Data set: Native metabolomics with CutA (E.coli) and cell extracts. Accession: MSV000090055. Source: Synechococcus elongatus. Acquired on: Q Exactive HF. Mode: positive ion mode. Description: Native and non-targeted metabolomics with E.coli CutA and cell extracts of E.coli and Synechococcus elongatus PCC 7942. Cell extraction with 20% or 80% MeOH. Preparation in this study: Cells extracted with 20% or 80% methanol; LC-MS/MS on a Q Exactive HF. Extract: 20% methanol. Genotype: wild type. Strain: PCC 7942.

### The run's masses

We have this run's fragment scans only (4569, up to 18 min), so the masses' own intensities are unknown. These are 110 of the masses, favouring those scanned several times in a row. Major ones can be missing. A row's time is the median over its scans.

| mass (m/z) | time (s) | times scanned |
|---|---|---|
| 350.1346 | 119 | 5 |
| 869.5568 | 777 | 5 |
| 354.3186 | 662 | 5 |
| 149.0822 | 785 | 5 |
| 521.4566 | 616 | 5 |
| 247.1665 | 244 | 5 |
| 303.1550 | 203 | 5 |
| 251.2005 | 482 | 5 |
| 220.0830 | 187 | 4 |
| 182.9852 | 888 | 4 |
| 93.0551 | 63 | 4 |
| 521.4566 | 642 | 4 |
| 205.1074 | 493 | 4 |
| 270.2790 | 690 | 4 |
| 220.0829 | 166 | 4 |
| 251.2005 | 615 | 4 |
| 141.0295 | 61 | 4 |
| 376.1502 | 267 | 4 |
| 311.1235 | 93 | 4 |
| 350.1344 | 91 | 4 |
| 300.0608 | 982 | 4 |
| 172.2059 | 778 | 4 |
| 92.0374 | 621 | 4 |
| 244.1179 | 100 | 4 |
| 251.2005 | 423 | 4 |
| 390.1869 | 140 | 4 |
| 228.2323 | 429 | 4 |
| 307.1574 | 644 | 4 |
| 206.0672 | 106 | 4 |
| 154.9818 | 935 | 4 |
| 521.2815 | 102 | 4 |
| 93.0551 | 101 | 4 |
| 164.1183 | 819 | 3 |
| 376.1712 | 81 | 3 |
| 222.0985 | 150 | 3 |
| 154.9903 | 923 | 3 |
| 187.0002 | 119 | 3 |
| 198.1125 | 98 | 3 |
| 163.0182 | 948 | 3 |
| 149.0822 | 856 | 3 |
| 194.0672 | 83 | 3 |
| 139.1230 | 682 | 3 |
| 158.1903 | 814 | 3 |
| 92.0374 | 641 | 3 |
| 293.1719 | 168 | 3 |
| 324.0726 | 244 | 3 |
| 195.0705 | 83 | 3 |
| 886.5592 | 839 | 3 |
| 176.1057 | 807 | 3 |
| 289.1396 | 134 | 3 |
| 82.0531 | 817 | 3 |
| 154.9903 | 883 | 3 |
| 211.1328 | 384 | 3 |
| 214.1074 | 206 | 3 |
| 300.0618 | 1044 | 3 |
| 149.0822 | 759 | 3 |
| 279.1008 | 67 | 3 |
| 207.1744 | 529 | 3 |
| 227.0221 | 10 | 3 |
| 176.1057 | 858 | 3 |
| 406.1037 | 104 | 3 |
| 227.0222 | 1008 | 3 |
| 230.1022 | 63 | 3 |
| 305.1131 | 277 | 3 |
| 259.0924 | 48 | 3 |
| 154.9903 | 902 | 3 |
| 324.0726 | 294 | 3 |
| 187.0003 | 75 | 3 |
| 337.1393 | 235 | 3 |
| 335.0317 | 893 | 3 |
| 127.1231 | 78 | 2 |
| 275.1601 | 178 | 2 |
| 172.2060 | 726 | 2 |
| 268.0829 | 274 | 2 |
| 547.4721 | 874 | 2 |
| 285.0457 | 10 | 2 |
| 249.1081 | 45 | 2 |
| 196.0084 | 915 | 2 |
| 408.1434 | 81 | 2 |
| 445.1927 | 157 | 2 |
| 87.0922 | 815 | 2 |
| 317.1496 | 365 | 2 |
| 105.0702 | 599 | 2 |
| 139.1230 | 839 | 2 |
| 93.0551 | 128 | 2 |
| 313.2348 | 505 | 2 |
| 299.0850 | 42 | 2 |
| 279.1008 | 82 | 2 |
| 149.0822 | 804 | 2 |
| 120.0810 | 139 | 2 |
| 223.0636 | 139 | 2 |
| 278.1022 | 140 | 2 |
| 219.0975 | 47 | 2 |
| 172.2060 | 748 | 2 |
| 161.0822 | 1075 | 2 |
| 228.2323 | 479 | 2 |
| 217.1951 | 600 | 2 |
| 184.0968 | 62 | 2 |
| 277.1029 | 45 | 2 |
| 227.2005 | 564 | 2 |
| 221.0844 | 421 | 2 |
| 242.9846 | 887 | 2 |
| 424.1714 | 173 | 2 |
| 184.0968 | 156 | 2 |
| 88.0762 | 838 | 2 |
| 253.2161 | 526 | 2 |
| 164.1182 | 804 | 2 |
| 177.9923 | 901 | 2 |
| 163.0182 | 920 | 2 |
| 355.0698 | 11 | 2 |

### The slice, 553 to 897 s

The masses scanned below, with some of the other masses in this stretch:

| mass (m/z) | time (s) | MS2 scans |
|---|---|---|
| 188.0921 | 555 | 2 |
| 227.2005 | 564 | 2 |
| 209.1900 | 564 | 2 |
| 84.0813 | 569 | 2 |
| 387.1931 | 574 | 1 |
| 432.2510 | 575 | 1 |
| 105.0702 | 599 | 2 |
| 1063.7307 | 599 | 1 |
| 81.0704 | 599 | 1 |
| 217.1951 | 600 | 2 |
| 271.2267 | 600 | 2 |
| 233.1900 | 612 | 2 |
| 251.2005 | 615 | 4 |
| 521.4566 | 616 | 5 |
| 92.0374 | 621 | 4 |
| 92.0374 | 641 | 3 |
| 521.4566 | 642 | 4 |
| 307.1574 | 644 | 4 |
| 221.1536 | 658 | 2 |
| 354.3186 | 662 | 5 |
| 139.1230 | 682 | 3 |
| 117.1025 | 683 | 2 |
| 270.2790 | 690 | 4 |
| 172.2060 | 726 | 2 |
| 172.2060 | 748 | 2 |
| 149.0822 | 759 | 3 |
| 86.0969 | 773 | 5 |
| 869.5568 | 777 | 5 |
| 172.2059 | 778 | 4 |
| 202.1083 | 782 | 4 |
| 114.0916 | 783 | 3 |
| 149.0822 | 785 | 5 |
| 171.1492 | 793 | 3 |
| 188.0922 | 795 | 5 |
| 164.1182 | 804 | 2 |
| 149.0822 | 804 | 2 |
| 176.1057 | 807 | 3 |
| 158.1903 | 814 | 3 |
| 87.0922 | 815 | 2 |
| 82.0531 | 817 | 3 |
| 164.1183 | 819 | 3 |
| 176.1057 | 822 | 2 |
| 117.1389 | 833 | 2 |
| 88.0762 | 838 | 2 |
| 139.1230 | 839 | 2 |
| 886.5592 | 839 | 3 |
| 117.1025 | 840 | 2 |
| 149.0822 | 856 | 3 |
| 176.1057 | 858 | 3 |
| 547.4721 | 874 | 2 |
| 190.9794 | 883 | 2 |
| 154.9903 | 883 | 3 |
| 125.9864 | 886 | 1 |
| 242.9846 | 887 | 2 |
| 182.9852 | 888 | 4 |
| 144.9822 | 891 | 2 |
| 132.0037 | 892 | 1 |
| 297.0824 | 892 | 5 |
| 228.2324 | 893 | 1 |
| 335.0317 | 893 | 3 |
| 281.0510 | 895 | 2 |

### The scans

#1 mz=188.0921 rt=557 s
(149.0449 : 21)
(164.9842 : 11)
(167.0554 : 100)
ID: Likely siloxane background ion. (p = 0.95)

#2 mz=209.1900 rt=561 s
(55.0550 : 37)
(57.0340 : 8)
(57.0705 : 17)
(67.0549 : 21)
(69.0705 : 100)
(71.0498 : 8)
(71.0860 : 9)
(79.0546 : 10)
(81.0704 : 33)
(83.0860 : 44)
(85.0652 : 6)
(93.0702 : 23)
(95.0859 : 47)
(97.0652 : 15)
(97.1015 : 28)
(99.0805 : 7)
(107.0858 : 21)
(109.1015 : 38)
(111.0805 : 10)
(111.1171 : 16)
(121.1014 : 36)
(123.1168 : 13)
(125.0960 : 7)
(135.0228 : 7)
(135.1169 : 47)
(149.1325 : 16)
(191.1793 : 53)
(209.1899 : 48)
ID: Ion C14H25O+, likely [M+H-H2O]+ of C14H26O2; structure open. (p = 0.89). Class: Fatty Acyls.
Peaks:
  55.0550: C4H7+
  57.0340: C3H5O+
  57.0705: C4H9+
  67.0549: C5H7+
  69.0705: C5H9+
  71.0498: C4H7O+
  71.0860: C5H11+
  79.0546: C6H7+
  81.0704: C6H9+
  83.0860: C6H11+
  85.0652: C5H9O+
  93.0702: C7H9+
  95.0859: C7H11+
  97.0652: C6H9O+
  97.1015: C7H13+
  99.0805: C6H11O+
  107.0858: C8H11+
  109.1015: C8H13+
  111.0805: C7H11O+ (loss of C7H14)
  111.1171: C8H15+ (loss of C6H10O)
  121.1014: C9H13+ (loss of C5H12O)
  123.1168: C9H15+ (loss of C5H10O)
  125.0960: C8H13O+ (loss of C6H12)
  135.1169: C10H15+ (loss of C4H10O)
  149.1325: C11H17+ (loss of C3H8O)
  191.1793: C14H23+ (loss of H2O)
  209.1899: precursor

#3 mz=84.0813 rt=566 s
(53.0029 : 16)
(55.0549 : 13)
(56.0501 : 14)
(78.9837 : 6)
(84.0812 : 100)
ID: Tentative composition C5H10N+. (p = 0.88).
Peaks:
  55.0549: C4H7+ (loss of CH3N)
  56.0501: C3H6N+ (loss of C2H4)
  84.0812: precursor
Chance of each structure for C5H9N [M+H]+:
  2-methyl-1-azabicyclo[1.1.1]pentane, CC1C2CN1C2, p=0.10
  1,2,3,6-Tetrahydropyridine, C1=CCNCC1, p=0.07
  2-Methylbutyronitrile, CCC(C)C#N, p=0.05
  none of these, p=0.78

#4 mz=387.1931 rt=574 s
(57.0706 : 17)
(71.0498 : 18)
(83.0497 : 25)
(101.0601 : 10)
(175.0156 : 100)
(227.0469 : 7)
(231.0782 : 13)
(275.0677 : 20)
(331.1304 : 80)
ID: Tentative composition C21H27N2O5+.

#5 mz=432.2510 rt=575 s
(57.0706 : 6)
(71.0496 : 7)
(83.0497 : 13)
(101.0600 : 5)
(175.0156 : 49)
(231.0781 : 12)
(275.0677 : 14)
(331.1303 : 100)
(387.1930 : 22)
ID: Neutral losses: C2H7N to 387.1930. Low-mass fragments fit 83.0497 C5H7O+, 71.0496 C4H7O+. Tentative formulas, best first: C21H39NO6P+ 0.49.

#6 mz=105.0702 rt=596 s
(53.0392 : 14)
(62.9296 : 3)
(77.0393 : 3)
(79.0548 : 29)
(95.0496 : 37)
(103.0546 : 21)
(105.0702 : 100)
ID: Ion formula C8H9+; adduct and structure open.

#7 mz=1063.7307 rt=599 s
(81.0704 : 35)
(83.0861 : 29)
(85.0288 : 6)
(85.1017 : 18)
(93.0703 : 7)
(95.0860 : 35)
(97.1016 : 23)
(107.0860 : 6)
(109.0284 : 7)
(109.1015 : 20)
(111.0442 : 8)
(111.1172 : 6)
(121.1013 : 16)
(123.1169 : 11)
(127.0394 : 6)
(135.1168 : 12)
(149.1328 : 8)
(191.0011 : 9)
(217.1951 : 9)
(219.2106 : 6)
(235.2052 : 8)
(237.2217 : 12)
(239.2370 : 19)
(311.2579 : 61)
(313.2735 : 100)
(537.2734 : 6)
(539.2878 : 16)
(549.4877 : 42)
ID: Low-mass fragments fit 149.1328 C11H17+, 135.1168 C10H15+, 127.0394 C6H7O3+, 123.1169 C9H15+, 121.1013 C9H13+, 111.1172 C8H15+, 111.0442 C6H7O2+, 109.1015 C8H13+, 109.0284 C6H5O2+, 107.0860 C8H11+, 97.1016 C7H13+, 95.0860 C7H11+, 93.0703 C7H9+, 85.1017 C6H13+, 85.0288 C4H5O2+, 83.0861 C6H11+, 81.0704 C6H9+.

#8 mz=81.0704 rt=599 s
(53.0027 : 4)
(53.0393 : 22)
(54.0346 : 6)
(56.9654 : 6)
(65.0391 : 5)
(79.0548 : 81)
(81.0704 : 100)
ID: Neutral losses: C2H4 to 53.0393. Low-mass fragments fit 79.0548 C6H7+, 65.0391 C5H5+.

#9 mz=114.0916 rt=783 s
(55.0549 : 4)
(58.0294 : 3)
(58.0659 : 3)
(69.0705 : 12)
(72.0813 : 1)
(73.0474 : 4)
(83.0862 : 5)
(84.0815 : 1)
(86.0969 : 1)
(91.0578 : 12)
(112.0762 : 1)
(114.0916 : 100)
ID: Ion C6H12NO+, likely [M+H]+ of C6H11NO; structure open. (p = 0.96).
Peaks:
  55.0549: C4H7+ (loss of C2H5NO)
  58.0294: C2H4NO+ (loss of C4H8)
  58.0659: C3H8N+ (loss of C3H4O)
  69.0705: C5H9+ (loss of CH3NO)
  72.0813: C4H10N+ (loss of C2H2O)
  84.0815: C5H10N+ (loss of CH2O)
  86.0969: C5H12N+ (loss of CO)
  114.0916: precursor
Chance of each structure for C6H11NO [M+H]+:
  N-Formylpiperidine, O=CN1CCCCC1, p=0.37
  Caprolactam, OC1=NCCCCC1, p=0.10
  none of these, p=0.53

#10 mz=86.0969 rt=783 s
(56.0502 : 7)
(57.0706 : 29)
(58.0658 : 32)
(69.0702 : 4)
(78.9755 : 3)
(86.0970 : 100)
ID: Neutral losses: NH3 to 69.0702, C2H4 to 58.0658. Low-mass fragments fit 69.0702 C5H9+.

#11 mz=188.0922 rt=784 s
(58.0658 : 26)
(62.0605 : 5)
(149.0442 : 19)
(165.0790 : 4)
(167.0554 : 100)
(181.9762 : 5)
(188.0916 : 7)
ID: Likely siloxane background ion. (p = 0.95)

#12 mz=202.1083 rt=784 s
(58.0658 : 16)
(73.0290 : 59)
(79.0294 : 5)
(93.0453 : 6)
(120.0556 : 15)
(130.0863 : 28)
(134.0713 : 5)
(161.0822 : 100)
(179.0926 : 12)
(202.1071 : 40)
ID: Tentative composition C10H12N5+. A better scan would help confirm this. (p = 0.90).
Peaks:
  58.0658: C3H8N+
  79.0294: C4H3N2+
  93.0453: C5H5N2+
  120.0556: C6H6N3+ (loss of C4H6N2)
  134.0713: C7H8N3+ (loss of C3H4N2)
  161.0822: C8H9N4+ (loss of C2H3N)
  202.1071: precursor

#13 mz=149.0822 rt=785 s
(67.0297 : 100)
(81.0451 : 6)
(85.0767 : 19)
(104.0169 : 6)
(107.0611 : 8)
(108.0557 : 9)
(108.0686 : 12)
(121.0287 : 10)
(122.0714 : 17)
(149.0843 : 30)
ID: Ion C7H9N4+, likely [M+H]+ of C7H8N4; structure open. (p = 0.87).
Peaks:
  67.0297: C3H3N2+ (loss of C4H6N2)
  81.0451: C4H5N2+ (loss of C3H4N2)
  107.0611: C6H7N2+ (loss of CH2N2)
  108.0557: C5H6N3+ (loss of C2H3N)
  108.0686: C6H8N2+•
  122.0714: C6H8N3+ (loss of HCN)
Chance of each structure for C7H8N4 [M+H]+:
  (2,6-dimethylpyrimidin-4-yl)cyanamide, Cc1cc(NC#N)nc(C)n1, p=0.15
  5,7-dimethyl-[1,2,4]triazolo[1,5-a]pyrimidine, Cc1cc(C)n2ncnc2n1, p=0.10
  5,7-dimethyl-[1,2,4]triazolo[4,3-c]pyrimidine, Cc1cc2nncn2c(C)n1, p=0.05
  5,7-Dimethyl-[1,2,4]triazolo[4,3-a]pyrimidine, Cc1cc(C)n2cnnc2n1, p=0.03
  none of these, p=0.67

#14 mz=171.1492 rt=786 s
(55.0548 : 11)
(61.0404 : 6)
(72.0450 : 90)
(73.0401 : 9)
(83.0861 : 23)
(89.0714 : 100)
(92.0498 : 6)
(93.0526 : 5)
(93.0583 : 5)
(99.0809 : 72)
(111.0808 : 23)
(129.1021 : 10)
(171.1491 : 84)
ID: Tentatively 3-Cyclohexyl-1,1-dimethylurea, CN(C)C(=O)NC1CCCCC1 (C9H18N2O, [M+H]+). (p = 0.63).
Peaks:
  55.0548: C4H7+
  72.0450: C3H6NO+ (loss of C6H13N)
  73.0401: C2H5N2O+ (loss of C7H14)
  83.0861: C6H11+ (loss of C3H8N2O)
  89.0714: C3H9N2O+ (loss of C6H10)
  92.0498: C6H6N+
  99.0809: C6H11O+ (loss of C3H8N2)
  111.0808: C7H11O+ (loss of C2H8N2)
  129.1021: C6H13N2O+ (loss of C3H6)
  171.1491: precursor
Chance of each structure for C9H18N2O [M+H]+:
  3-Cyclohexyl-1,1-dimethylurea, CN(C)C(=O)NC1CCCCC1, p=0.63
  none of these, p=0.37

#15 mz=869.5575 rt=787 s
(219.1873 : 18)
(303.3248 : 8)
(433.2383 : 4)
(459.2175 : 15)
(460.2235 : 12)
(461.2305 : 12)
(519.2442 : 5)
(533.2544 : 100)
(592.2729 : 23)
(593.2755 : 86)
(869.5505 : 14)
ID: Tentative composition C55H73N4O5+. (p = 0.51).
Peaks:
  460.2235: C27H30N3O4+
  461.2305: C27H31N3O4+•
  533.2544: C33H33N4O3+
  593.2755: C35H37N4O5+
  869.5505: precursor
Chance of each structure for C55H72N4O5 [M+H]+:
  C=Cc1c(C)c2cc3nc(c4c5[nH]c(cc6nc(cc1[nH]2)C(C)=C6CC)c(C)c5C(=O)C4C(=O)OC)C(CCC(=O)OCC=C(C)CCC=C(C)CCCC(C)CCCC(C)C)C3C (in silico), p=0.13
  none of these, p=0.87

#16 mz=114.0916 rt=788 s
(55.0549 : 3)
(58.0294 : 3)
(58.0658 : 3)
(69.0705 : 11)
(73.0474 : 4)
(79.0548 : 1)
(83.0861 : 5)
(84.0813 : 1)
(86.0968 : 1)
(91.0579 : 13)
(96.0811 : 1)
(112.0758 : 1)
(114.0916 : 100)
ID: Ion C6H12NO+, likely [M+H]+ of C6H11NO; structure open.

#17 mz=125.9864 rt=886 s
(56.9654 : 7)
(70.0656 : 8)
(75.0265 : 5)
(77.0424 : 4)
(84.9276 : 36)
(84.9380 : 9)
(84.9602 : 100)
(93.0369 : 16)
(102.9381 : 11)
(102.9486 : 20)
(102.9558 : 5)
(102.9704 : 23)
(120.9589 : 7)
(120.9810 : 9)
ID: Likely inorganic or metal-containing ion. (p = 0.65)

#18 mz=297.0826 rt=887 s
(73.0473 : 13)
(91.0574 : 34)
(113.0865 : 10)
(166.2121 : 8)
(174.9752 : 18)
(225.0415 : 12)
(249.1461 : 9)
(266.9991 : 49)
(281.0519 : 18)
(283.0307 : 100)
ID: Probably not a sample metabolite as such: iron adduct ion, FeC10H25O4S+. (p = 0.68)

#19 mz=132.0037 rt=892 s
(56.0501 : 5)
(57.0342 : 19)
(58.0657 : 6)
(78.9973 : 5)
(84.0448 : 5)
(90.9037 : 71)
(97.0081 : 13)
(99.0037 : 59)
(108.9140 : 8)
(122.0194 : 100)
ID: Probably not a sample metabolite as such: magnesium adduct ion, MgC4H5O2Na+. (p = 0.51)

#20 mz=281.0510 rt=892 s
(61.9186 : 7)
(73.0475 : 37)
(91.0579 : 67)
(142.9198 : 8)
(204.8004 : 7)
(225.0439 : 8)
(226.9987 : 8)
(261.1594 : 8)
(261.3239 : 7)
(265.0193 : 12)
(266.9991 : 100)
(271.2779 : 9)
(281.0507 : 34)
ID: Likely siloxane background ion. (p = 0.95)

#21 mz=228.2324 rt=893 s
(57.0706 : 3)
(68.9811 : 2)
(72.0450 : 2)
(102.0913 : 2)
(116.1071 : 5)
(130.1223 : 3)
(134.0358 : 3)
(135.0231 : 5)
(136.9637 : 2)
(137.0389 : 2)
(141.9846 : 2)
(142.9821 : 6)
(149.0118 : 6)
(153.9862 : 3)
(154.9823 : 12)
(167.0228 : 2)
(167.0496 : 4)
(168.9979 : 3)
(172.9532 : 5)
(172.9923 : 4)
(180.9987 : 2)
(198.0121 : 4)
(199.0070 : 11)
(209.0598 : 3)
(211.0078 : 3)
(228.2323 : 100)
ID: Tentative composition C14H30NO+. This spectrum alone may not be enough to confirm it.

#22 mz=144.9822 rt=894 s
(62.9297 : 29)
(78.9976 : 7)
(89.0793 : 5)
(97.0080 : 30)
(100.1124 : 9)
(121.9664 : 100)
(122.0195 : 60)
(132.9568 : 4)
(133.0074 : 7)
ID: Likely inorganic or metal-containing ion. A better scan would help confirm this. (p = 0.78)

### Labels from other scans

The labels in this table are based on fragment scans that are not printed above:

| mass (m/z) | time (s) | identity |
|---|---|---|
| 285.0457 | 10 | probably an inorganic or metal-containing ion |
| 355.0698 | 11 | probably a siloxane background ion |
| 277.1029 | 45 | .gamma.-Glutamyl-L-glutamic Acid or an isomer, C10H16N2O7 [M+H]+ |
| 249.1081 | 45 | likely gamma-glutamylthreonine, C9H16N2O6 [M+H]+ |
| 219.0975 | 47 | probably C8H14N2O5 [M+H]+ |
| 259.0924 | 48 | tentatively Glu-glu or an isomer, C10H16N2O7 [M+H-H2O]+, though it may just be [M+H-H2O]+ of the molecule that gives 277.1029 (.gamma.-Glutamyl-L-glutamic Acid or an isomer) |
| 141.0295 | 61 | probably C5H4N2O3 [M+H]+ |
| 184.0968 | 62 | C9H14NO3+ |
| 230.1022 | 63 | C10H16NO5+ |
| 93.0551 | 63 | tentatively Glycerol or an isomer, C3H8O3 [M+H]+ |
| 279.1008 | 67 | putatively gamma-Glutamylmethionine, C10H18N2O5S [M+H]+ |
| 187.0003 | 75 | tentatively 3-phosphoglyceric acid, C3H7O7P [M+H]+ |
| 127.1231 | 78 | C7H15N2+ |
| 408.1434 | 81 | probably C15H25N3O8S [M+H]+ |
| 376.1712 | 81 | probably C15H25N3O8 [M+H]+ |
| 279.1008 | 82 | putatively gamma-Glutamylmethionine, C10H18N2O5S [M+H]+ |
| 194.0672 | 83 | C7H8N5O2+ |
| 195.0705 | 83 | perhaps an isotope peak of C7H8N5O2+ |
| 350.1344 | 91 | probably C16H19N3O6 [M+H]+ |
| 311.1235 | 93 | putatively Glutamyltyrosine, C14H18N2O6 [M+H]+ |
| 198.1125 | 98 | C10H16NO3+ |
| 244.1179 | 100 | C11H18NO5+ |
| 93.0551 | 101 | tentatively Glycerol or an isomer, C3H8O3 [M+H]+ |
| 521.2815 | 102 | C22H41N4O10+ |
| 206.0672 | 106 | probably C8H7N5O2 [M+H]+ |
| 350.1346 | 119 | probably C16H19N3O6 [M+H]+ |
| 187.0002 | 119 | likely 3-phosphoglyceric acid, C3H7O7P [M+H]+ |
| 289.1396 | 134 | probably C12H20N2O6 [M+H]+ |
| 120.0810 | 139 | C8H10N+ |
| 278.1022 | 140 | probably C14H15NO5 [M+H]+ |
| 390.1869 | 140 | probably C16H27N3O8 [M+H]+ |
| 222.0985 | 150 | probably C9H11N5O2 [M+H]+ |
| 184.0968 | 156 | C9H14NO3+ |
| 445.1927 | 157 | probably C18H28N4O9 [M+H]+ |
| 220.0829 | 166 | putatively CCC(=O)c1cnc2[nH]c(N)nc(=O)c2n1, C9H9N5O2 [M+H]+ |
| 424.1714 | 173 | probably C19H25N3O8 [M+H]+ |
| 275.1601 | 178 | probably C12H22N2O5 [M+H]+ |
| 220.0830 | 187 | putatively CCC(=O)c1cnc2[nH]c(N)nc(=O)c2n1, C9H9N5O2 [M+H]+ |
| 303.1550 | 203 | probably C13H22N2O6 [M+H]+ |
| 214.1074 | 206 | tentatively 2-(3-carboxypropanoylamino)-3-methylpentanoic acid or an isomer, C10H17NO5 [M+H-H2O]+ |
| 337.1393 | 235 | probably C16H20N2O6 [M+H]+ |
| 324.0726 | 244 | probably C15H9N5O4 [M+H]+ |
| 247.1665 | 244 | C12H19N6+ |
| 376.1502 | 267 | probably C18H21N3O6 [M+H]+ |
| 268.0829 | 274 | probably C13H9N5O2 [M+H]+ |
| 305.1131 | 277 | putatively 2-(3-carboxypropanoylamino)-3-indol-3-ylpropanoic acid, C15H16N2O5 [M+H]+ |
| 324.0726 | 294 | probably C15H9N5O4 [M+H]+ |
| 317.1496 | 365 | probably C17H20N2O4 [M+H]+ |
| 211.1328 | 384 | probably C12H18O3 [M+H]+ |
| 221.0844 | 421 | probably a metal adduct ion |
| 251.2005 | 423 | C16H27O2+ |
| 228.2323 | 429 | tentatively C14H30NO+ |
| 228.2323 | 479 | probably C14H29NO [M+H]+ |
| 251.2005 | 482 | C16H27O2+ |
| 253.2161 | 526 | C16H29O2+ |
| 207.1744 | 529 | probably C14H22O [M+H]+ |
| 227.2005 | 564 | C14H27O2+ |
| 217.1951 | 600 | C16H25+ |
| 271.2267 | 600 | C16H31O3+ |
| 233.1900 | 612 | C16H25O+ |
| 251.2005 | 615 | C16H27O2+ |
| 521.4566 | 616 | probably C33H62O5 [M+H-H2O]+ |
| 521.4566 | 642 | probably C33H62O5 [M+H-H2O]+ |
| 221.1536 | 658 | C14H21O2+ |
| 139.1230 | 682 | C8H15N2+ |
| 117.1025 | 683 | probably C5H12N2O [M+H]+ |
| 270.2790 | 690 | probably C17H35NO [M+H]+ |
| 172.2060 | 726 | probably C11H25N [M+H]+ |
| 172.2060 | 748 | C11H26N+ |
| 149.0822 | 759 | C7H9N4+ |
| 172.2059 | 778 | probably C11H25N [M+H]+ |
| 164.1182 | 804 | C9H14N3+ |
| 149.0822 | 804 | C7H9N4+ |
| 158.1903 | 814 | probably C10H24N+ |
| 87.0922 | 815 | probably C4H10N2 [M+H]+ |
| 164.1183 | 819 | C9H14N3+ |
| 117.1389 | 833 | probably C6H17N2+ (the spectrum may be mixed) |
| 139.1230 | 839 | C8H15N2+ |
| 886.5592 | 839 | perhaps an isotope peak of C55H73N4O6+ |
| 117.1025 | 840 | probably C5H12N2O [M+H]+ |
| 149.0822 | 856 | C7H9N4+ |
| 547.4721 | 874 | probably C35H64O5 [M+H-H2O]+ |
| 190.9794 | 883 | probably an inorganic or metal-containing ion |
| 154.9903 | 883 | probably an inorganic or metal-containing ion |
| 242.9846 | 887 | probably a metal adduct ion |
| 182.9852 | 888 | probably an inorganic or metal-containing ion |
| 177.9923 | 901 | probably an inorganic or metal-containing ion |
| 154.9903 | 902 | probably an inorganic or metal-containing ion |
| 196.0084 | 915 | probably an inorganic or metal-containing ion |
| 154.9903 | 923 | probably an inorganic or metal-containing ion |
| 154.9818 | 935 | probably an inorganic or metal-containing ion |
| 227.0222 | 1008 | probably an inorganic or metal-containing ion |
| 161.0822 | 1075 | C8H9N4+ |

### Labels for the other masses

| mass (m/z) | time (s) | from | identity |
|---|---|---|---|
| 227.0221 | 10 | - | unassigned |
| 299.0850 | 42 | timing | probably [M+Na]+ of the molecule that gives 277.1029 (.gamma.-Glutamyl-L-glutamic Acid or an isomer) |
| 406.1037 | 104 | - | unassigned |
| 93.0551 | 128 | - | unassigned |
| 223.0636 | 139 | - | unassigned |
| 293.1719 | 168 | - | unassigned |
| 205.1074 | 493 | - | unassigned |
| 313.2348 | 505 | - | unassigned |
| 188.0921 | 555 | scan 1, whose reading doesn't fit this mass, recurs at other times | unassigned (perhaps background, or a peak's tail) |
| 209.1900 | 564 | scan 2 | probably C14H26O2 [M+H-H2O]+ |
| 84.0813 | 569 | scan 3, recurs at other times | tentatively C5H10N+ (perhaps background, or a peak's tail) |
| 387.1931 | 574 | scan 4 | tentatively C21H27N2O5+ |
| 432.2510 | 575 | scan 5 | unassigned |
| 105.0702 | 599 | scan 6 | probably C8H9+ |
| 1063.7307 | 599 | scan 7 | unassigned |
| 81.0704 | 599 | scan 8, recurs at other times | unassigned (perhaps background, or a peak's tail) |
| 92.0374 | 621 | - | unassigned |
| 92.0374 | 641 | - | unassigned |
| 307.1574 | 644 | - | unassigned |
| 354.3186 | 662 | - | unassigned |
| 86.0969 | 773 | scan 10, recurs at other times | unassigned (perhaps background, or a peak's tail) |
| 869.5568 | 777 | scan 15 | tentatively C55H73N4O5+ |
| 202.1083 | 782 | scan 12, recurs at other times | tentatively C10H12N5+ (perhaps background, or a peak's tail) |
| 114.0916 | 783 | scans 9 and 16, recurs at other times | probably C6H11NO [M+H]+ (perhaps background, or a peak's tail) |
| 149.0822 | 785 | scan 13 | probably C7H8N4 [M+H]+ |
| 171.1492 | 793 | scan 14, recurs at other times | tentatively 3-Cyclohexyl-1,1-dimethylurea, C9H18N2O [M+H]+ (perhaps background, or a peak's tail) |
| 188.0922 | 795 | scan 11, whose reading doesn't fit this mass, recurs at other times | unassigned (perhaps background, or a peak's tail) |
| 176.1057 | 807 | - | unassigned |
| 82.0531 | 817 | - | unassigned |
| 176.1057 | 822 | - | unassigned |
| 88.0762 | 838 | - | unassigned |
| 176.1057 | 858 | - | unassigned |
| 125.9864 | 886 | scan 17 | probably an inorganic or metal-containing ion |
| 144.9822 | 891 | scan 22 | probably an inorganic or metal-containing ion |
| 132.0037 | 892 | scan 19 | probably a magnesium adduct ion |
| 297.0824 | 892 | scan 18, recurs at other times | probably an iron adduct ion (perhaps background, or a peak's tail) |
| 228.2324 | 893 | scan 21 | tentatively C14H30NO+ |
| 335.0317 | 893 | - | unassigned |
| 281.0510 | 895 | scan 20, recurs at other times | probably a siloxane background ion (perhaps background, or a peak's tail) |
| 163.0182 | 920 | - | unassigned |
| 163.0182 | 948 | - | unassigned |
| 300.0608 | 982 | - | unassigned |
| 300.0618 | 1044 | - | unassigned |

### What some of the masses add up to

- At 45 s, 2 masses probably come from one molecule, .gamma.-Glutamyl-L-glutamic Acid or an isomer (C10H16N2O7): 277.1029 [M+H]+ and 299.0850 [M+Na]+.